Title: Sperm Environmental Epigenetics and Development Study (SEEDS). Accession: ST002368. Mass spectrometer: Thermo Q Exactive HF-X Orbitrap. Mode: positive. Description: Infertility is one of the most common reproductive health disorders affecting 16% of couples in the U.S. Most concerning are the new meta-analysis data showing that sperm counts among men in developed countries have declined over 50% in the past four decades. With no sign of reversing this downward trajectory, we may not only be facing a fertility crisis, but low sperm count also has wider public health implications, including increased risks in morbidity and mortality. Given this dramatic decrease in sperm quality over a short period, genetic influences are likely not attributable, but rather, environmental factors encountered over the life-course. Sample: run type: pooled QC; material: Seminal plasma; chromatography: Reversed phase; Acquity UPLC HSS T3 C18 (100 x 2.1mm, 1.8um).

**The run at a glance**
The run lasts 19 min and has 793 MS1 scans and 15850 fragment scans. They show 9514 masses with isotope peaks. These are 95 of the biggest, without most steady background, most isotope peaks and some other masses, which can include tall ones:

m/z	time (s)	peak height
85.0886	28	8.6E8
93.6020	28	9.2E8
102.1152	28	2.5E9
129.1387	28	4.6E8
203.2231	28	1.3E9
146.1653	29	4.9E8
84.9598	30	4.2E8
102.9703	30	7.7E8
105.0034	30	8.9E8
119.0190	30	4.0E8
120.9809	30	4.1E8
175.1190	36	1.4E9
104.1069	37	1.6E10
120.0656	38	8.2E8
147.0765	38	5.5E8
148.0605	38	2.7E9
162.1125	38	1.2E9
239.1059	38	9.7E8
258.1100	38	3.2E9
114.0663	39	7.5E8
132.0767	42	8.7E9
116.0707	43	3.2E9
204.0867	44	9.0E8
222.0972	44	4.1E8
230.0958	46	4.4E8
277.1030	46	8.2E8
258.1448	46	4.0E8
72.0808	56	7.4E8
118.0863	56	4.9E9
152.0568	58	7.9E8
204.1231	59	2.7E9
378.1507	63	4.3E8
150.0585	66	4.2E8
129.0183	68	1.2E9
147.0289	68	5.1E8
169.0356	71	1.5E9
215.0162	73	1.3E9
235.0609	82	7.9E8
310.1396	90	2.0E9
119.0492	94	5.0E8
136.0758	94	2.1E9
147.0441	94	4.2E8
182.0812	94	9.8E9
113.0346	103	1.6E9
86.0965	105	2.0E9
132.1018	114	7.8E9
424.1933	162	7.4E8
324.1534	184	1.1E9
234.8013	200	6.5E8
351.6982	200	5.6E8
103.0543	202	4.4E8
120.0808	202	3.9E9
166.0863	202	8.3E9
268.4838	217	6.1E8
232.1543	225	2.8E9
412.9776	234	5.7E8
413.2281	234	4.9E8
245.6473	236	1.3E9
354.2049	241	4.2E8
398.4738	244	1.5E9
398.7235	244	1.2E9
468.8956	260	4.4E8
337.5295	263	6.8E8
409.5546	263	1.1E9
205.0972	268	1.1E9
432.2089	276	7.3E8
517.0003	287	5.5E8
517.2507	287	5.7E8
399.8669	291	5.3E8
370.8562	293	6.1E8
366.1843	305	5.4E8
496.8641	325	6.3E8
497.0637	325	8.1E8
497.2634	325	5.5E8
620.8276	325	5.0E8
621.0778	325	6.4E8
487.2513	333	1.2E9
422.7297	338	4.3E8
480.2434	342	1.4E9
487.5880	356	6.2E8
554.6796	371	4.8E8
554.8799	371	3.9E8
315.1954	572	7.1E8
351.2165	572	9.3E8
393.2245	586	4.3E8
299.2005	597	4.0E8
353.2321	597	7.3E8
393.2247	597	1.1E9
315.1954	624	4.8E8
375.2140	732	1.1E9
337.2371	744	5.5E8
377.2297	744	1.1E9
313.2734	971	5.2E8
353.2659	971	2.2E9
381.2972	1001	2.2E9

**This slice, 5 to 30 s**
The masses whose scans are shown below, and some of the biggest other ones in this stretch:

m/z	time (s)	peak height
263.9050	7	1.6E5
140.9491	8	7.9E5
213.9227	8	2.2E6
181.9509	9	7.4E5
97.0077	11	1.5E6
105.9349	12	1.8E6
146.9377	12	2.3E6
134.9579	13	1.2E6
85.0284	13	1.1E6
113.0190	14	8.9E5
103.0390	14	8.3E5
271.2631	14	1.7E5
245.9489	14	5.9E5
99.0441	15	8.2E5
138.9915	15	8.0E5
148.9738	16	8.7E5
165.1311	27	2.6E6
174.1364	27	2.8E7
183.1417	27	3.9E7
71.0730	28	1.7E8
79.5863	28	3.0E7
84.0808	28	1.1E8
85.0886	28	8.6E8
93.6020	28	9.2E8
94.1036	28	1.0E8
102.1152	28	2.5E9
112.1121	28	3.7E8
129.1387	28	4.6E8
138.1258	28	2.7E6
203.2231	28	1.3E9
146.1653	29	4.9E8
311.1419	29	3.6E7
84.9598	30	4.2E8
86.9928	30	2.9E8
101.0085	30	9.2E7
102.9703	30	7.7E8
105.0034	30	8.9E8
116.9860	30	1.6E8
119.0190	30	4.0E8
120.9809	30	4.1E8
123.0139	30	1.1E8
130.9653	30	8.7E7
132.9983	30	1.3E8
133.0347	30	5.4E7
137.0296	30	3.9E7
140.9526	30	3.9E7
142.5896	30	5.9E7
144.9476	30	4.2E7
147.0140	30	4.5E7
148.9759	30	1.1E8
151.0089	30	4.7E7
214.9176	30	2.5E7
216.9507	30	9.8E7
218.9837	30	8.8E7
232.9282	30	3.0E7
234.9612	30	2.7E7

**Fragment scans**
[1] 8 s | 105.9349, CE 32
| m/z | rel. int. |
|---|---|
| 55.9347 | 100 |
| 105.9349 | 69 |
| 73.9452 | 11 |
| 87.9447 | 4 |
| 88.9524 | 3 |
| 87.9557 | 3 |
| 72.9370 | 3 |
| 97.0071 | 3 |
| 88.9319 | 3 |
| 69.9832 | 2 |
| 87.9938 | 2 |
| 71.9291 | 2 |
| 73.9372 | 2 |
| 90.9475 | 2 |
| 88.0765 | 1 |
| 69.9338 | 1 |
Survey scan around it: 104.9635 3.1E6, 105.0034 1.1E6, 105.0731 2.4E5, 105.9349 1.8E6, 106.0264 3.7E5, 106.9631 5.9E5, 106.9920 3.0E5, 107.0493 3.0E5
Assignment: Likely inorganic or metal-containing ion.

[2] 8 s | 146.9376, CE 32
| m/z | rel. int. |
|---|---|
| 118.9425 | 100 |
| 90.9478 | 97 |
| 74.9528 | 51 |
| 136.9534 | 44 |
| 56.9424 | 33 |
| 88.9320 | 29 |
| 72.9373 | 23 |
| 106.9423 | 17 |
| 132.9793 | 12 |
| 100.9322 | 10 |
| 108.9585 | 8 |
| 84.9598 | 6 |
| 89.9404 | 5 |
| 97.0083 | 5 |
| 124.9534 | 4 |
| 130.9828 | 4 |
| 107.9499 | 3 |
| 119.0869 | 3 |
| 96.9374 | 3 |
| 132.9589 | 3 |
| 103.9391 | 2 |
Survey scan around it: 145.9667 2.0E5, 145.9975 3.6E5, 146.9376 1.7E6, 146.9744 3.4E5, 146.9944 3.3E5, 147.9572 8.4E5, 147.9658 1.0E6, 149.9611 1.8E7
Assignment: Likely inorganic or metal-containing ion.

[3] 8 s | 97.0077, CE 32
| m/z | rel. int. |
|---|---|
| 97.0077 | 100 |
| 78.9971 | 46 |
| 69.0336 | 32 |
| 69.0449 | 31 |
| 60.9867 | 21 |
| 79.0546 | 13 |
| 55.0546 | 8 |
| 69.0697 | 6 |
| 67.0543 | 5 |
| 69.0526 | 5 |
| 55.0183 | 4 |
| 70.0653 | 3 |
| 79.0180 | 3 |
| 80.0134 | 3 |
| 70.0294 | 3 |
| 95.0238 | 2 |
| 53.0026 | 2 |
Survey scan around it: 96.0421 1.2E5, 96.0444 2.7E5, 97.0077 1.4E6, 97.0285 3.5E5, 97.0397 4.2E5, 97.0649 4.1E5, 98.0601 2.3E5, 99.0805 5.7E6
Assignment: Losses from the precursor: H2O to 78.9971, 2 H2O to 60.9867. No confident formula. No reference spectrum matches. The spectrum may be mixed.

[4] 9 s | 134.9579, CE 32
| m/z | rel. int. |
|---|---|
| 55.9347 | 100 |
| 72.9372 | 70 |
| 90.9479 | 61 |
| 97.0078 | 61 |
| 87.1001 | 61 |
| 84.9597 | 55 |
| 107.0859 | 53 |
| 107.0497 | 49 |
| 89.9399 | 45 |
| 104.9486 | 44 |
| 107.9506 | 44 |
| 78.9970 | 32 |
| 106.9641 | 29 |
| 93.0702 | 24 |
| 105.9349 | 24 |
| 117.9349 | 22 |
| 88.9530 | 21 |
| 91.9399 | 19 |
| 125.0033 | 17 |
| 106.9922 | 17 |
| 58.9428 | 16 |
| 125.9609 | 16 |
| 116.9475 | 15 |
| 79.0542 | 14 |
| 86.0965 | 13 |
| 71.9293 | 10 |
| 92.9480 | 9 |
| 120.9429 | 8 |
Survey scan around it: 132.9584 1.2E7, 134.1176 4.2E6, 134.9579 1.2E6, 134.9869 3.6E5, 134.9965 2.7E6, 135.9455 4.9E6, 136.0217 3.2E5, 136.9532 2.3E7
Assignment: Likely inorganic or metal-containing ion. The spectrum may be mixed.

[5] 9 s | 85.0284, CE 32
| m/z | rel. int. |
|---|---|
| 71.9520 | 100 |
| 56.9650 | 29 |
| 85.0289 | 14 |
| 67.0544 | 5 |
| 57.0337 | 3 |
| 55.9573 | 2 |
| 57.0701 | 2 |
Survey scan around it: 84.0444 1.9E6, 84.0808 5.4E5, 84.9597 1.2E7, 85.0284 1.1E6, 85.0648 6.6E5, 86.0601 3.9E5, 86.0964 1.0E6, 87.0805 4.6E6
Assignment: Best ion formula, uncertain: C4H5O2+. Another ion of the same compound would help confirm this. The spectrum may be mixed.

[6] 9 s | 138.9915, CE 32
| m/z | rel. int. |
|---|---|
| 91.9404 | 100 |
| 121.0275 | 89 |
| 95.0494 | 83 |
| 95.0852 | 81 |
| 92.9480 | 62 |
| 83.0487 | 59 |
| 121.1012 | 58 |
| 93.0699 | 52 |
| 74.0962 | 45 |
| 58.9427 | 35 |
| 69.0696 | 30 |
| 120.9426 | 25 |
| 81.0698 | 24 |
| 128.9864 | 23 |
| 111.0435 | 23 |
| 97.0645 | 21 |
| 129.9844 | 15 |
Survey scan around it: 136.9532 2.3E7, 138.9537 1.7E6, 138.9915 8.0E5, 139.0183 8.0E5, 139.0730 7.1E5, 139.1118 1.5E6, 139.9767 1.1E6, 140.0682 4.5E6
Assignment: No confident formula. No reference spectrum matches. The spectrum may be mixed.

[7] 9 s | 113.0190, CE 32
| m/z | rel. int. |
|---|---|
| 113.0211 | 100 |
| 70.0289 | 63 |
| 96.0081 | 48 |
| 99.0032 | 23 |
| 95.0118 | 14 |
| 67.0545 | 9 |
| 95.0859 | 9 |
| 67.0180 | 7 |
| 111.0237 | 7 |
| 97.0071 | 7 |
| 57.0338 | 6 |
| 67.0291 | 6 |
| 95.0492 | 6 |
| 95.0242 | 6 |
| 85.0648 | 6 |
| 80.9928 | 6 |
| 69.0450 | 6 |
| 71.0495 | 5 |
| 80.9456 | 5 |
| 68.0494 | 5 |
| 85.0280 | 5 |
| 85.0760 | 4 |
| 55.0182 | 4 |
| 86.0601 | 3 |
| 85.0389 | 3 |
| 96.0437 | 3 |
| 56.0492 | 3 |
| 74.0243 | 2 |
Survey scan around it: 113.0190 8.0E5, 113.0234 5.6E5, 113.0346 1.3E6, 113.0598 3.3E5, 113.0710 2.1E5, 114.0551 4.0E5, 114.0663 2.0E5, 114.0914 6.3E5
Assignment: No confident formula. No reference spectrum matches. The spectrum may be mixed.

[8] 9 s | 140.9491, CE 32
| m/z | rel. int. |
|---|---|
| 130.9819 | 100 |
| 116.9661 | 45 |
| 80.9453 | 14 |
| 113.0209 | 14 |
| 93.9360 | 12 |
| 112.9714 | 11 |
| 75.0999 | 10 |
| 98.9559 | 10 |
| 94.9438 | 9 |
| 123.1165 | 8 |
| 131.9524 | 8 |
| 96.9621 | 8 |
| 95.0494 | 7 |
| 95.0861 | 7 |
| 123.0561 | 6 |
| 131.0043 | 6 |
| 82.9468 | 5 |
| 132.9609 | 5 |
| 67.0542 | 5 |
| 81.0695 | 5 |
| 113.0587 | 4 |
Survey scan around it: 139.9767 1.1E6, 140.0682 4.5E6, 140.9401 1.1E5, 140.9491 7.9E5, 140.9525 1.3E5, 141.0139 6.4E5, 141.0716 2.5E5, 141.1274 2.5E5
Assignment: Likely inorganic or metal-containing ion. The spectrum may be mixed.

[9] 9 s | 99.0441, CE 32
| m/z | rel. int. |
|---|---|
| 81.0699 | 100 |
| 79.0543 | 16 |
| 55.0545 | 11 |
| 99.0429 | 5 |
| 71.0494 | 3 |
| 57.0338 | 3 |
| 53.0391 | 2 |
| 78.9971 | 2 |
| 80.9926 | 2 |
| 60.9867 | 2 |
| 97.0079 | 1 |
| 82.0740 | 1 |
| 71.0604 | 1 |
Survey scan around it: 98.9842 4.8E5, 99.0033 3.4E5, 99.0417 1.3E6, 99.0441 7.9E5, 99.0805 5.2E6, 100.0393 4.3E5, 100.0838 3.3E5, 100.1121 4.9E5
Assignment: Likely formula C5H6O2 ([M+H]+, ion C5H7O2+). Some main peaks are unassigned, so the spectrum may be mixed. The spectrum may be mixed.

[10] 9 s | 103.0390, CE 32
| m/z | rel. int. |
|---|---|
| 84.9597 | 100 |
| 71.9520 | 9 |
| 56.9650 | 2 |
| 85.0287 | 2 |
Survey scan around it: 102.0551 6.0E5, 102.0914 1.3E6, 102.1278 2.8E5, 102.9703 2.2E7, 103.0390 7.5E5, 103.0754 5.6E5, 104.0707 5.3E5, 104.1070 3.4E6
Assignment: Likely formula C4H6O3 ([M+H]+, ion C4H7O3+). Some main peaks are unassigned, so the spectrum may be mixed. The spectrum may be mixed.

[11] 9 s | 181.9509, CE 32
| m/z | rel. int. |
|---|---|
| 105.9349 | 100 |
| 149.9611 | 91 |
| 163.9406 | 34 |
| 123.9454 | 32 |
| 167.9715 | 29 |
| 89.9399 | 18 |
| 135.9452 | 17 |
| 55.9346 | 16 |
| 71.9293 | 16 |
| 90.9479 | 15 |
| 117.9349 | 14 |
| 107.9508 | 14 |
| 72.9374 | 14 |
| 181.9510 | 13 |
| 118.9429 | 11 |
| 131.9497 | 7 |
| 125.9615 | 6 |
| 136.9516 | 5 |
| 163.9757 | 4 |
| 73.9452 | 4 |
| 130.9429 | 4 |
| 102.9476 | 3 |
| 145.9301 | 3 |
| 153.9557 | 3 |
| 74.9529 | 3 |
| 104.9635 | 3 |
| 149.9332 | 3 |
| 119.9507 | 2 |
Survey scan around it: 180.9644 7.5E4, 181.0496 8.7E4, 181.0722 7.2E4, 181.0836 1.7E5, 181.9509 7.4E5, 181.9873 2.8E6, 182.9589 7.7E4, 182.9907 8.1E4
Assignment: Likely inorganic or metal-containing ion. The spectrum may be mixed.

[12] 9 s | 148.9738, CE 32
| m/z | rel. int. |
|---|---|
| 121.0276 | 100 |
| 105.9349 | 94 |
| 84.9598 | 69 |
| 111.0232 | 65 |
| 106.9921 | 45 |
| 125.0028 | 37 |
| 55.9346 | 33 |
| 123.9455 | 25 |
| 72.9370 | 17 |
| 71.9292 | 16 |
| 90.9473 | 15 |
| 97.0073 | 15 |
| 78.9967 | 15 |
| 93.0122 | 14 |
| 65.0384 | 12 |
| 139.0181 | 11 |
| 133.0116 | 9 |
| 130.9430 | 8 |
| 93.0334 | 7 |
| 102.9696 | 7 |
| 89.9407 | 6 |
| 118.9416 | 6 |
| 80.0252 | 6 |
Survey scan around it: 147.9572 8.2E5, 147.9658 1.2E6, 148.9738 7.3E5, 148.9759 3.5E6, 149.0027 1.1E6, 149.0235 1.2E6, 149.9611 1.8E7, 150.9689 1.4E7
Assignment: No confident formula. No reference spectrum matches. The spectrum may be mixed.

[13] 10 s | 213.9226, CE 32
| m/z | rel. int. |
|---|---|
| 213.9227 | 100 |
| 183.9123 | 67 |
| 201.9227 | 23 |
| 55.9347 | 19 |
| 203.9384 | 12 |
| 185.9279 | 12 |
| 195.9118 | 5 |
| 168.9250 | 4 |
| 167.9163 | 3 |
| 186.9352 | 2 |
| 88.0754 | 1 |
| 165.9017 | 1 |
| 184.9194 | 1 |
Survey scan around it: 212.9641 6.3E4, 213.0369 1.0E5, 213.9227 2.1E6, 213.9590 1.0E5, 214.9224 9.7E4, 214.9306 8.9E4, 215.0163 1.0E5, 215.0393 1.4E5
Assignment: Likely inorganic or metal-containing ion.

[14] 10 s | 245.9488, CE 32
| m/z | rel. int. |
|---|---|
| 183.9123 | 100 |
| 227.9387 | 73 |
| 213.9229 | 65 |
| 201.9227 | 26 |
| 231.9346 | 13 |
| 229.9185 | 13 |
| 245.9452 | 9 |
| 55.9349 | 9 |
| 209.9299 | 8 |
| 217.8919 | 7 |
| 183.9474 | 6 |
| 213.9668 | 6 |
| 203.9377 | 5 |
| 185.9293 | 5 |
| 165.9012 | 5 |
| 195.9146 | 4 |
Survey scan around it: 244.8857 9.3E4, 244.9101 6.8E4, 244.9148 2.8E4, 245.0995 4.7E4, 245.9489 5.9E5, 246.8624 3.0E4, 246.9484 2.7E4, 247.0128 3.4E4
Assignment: Likely inorganic or metal-containing ion.

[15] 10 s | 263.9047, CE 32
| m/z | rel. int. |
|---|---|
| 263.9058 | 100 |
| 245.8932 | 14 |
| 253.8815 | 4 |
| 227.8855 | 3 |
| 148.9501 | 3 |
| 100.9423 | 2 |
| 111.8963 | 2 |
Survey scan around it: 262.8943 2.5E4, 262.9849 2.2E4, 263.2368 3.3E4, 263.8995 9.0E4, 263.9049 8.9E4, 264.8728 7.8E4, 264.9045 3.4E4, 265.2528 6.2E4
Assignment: Likely inorganic or metal-containing ion. The spectrum may be mixed.

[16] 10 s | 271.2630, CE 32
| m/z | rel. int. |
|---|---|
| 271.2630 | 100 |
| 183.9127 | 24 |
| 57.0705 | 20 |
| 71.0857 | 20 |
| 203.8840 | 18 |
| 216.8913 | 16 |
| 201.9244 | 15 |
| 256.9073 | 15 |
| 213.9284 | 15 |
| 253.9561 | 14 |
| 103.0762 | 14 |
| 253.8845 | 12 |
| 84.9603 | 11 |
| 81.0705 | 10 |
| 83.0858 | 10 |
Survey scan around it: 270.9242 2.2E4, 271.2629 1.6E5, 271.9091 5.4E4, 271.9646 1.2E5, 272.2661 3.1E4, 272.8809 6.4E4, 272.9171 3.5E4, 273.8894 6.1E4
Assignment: Best ion formula, uncertain: C17H35O2+. The spectrum may be mixed.

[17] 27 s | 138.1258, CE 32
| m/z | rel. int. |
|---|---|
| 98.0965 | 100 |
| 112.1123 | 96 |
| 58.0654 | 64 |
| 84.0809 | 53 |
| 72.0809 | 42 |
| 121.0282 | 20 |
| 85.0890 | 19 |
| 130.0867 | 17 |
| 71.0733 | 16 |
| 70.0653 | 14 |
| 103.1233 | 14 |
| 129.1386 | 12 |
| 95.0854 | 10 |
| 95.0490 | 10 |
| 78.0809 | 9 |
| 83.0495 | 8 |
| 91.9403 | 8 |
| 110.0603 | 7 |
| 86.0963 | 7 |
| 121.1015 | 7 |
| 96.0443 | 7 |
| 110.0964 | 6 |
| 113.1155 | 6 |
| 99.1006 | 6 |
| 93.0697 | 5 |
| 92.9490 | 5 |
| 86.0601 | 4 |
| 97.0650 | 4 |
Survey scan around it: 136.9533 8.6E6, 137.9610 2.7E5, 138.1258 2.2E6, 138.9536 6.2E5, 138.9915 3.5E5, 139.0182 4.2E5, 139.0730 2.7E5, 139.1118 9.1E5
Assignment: By mass alone: 110.0964 C7H12N+, 98.0965 C6H12N+, 95.0854 C7H11+, 93.0697 C7H9+, 86.0963 C5H12N+, 72.0809 C4H10N+, 58.0654 C3H8N+. No confident formula. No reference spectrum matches.

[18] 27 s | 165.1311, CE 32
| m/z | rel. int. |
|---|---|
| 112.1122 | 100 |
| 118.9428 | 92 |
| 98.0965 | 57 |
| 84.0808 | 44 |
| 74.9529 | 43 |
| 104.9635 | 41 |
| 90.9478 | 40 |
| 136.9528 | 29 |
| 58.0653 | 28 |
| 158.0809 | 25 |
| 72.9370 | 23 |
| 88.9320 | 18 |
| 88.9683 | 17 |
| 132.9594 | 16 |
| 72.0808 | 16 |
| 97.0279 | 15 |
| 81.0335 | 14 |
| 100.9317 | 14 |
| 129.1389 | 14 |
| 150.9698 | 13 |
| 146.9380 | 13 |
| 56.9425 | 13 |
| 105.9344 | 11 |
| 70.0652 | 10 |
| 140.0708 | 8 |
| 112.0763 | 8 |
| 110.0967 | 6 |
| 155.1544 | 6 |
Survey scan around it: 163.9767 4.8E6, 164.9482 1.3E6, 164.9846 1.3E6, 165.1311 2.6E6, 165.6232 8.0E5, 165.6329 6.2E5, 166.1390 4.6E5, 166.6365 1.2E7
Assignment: No confident formula. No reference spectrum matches. The spectrum may be mixed.

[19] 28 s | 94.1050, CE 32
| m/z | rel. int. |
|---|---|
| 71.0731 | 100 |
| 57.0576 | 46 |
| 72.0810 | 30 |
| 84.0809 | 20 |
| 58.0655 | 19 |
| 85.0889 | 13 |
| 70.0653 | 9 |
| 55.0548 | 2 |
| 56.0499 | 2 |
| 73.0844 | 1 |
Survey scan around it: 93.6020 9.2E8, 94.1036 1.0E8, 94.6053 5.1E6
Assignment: No confident formula. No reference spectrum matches. The spectrum may be mixed.

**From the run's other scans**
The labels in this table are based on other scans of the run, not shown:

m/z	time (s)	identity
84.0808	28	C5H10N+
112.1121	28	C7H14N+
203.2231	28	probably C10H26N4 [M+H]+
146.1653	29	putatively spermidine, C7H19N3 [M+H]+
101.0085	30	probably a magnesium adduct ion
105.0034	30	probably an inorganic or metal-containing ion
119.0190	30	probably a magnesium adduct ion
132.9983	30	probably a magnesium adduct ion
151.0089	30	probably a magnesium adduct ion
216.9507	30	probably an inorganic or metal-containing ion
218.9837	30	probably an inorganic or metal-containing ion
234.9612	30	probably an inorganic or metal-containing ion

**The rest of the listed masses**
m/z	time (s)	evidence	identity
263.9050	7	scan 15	probably an inorganic or metal-containing ion
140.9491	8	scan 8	probably an inorganic or metal-containing ion
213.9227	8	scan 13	probably an inorganic or metal-containing ion
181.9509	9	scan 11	probably an inorganic or metal-containing ion
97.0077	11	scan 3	unknown
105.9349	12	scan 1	probably an inorganic or metal-containing ion
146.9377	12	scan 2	probably an inorganic or metal-containing ion
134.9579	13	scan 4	probably an inorganic or metal-containing ion
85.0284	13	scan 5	tentatively C4H5O2+ (the spectrum may be mixed)
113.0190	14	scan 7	unknown
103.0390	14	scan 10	probably C4H6O3 [M+H]+ (the spectrum may be mixed)
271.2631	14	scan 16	tentatively C17H35O2+ (the spectrum may be mixed)
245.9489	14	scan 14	probably an inorganic or metal-containing ion
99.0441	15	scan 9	probably C5H6O2 [M+H]+ (the spectrum may be mixed)
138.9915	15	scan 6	unknown
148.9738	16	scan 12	unknown
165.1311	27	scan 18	unknown
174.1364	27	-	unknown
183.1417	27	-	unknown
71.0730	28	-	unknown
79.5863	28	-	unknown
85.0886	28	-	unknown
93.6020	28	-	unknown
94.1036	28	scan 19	unknown
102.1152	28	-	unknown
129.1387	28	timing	probably [M+H-NH3]+ of the molecule that gives 146.1653 (putatively spermidine)
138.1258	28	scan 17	unknown
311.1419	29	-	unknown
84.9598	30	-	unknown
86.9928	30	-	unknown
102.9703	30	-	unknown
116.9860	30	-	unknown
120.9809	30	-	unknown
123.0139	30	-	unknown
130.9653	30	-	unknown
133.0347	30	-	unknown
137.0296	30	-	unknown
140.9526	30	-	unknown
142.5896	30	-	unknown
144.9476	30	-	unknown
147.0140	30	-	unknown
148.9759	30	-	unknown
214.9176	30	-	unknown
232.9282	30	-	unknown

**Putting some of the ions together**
- At 29 s, 2 masses probably come from one molecule, putatively spermidine (C7H19N3): 146.1653 [M+H]+ and 129.1387 [M+H-NH3]+.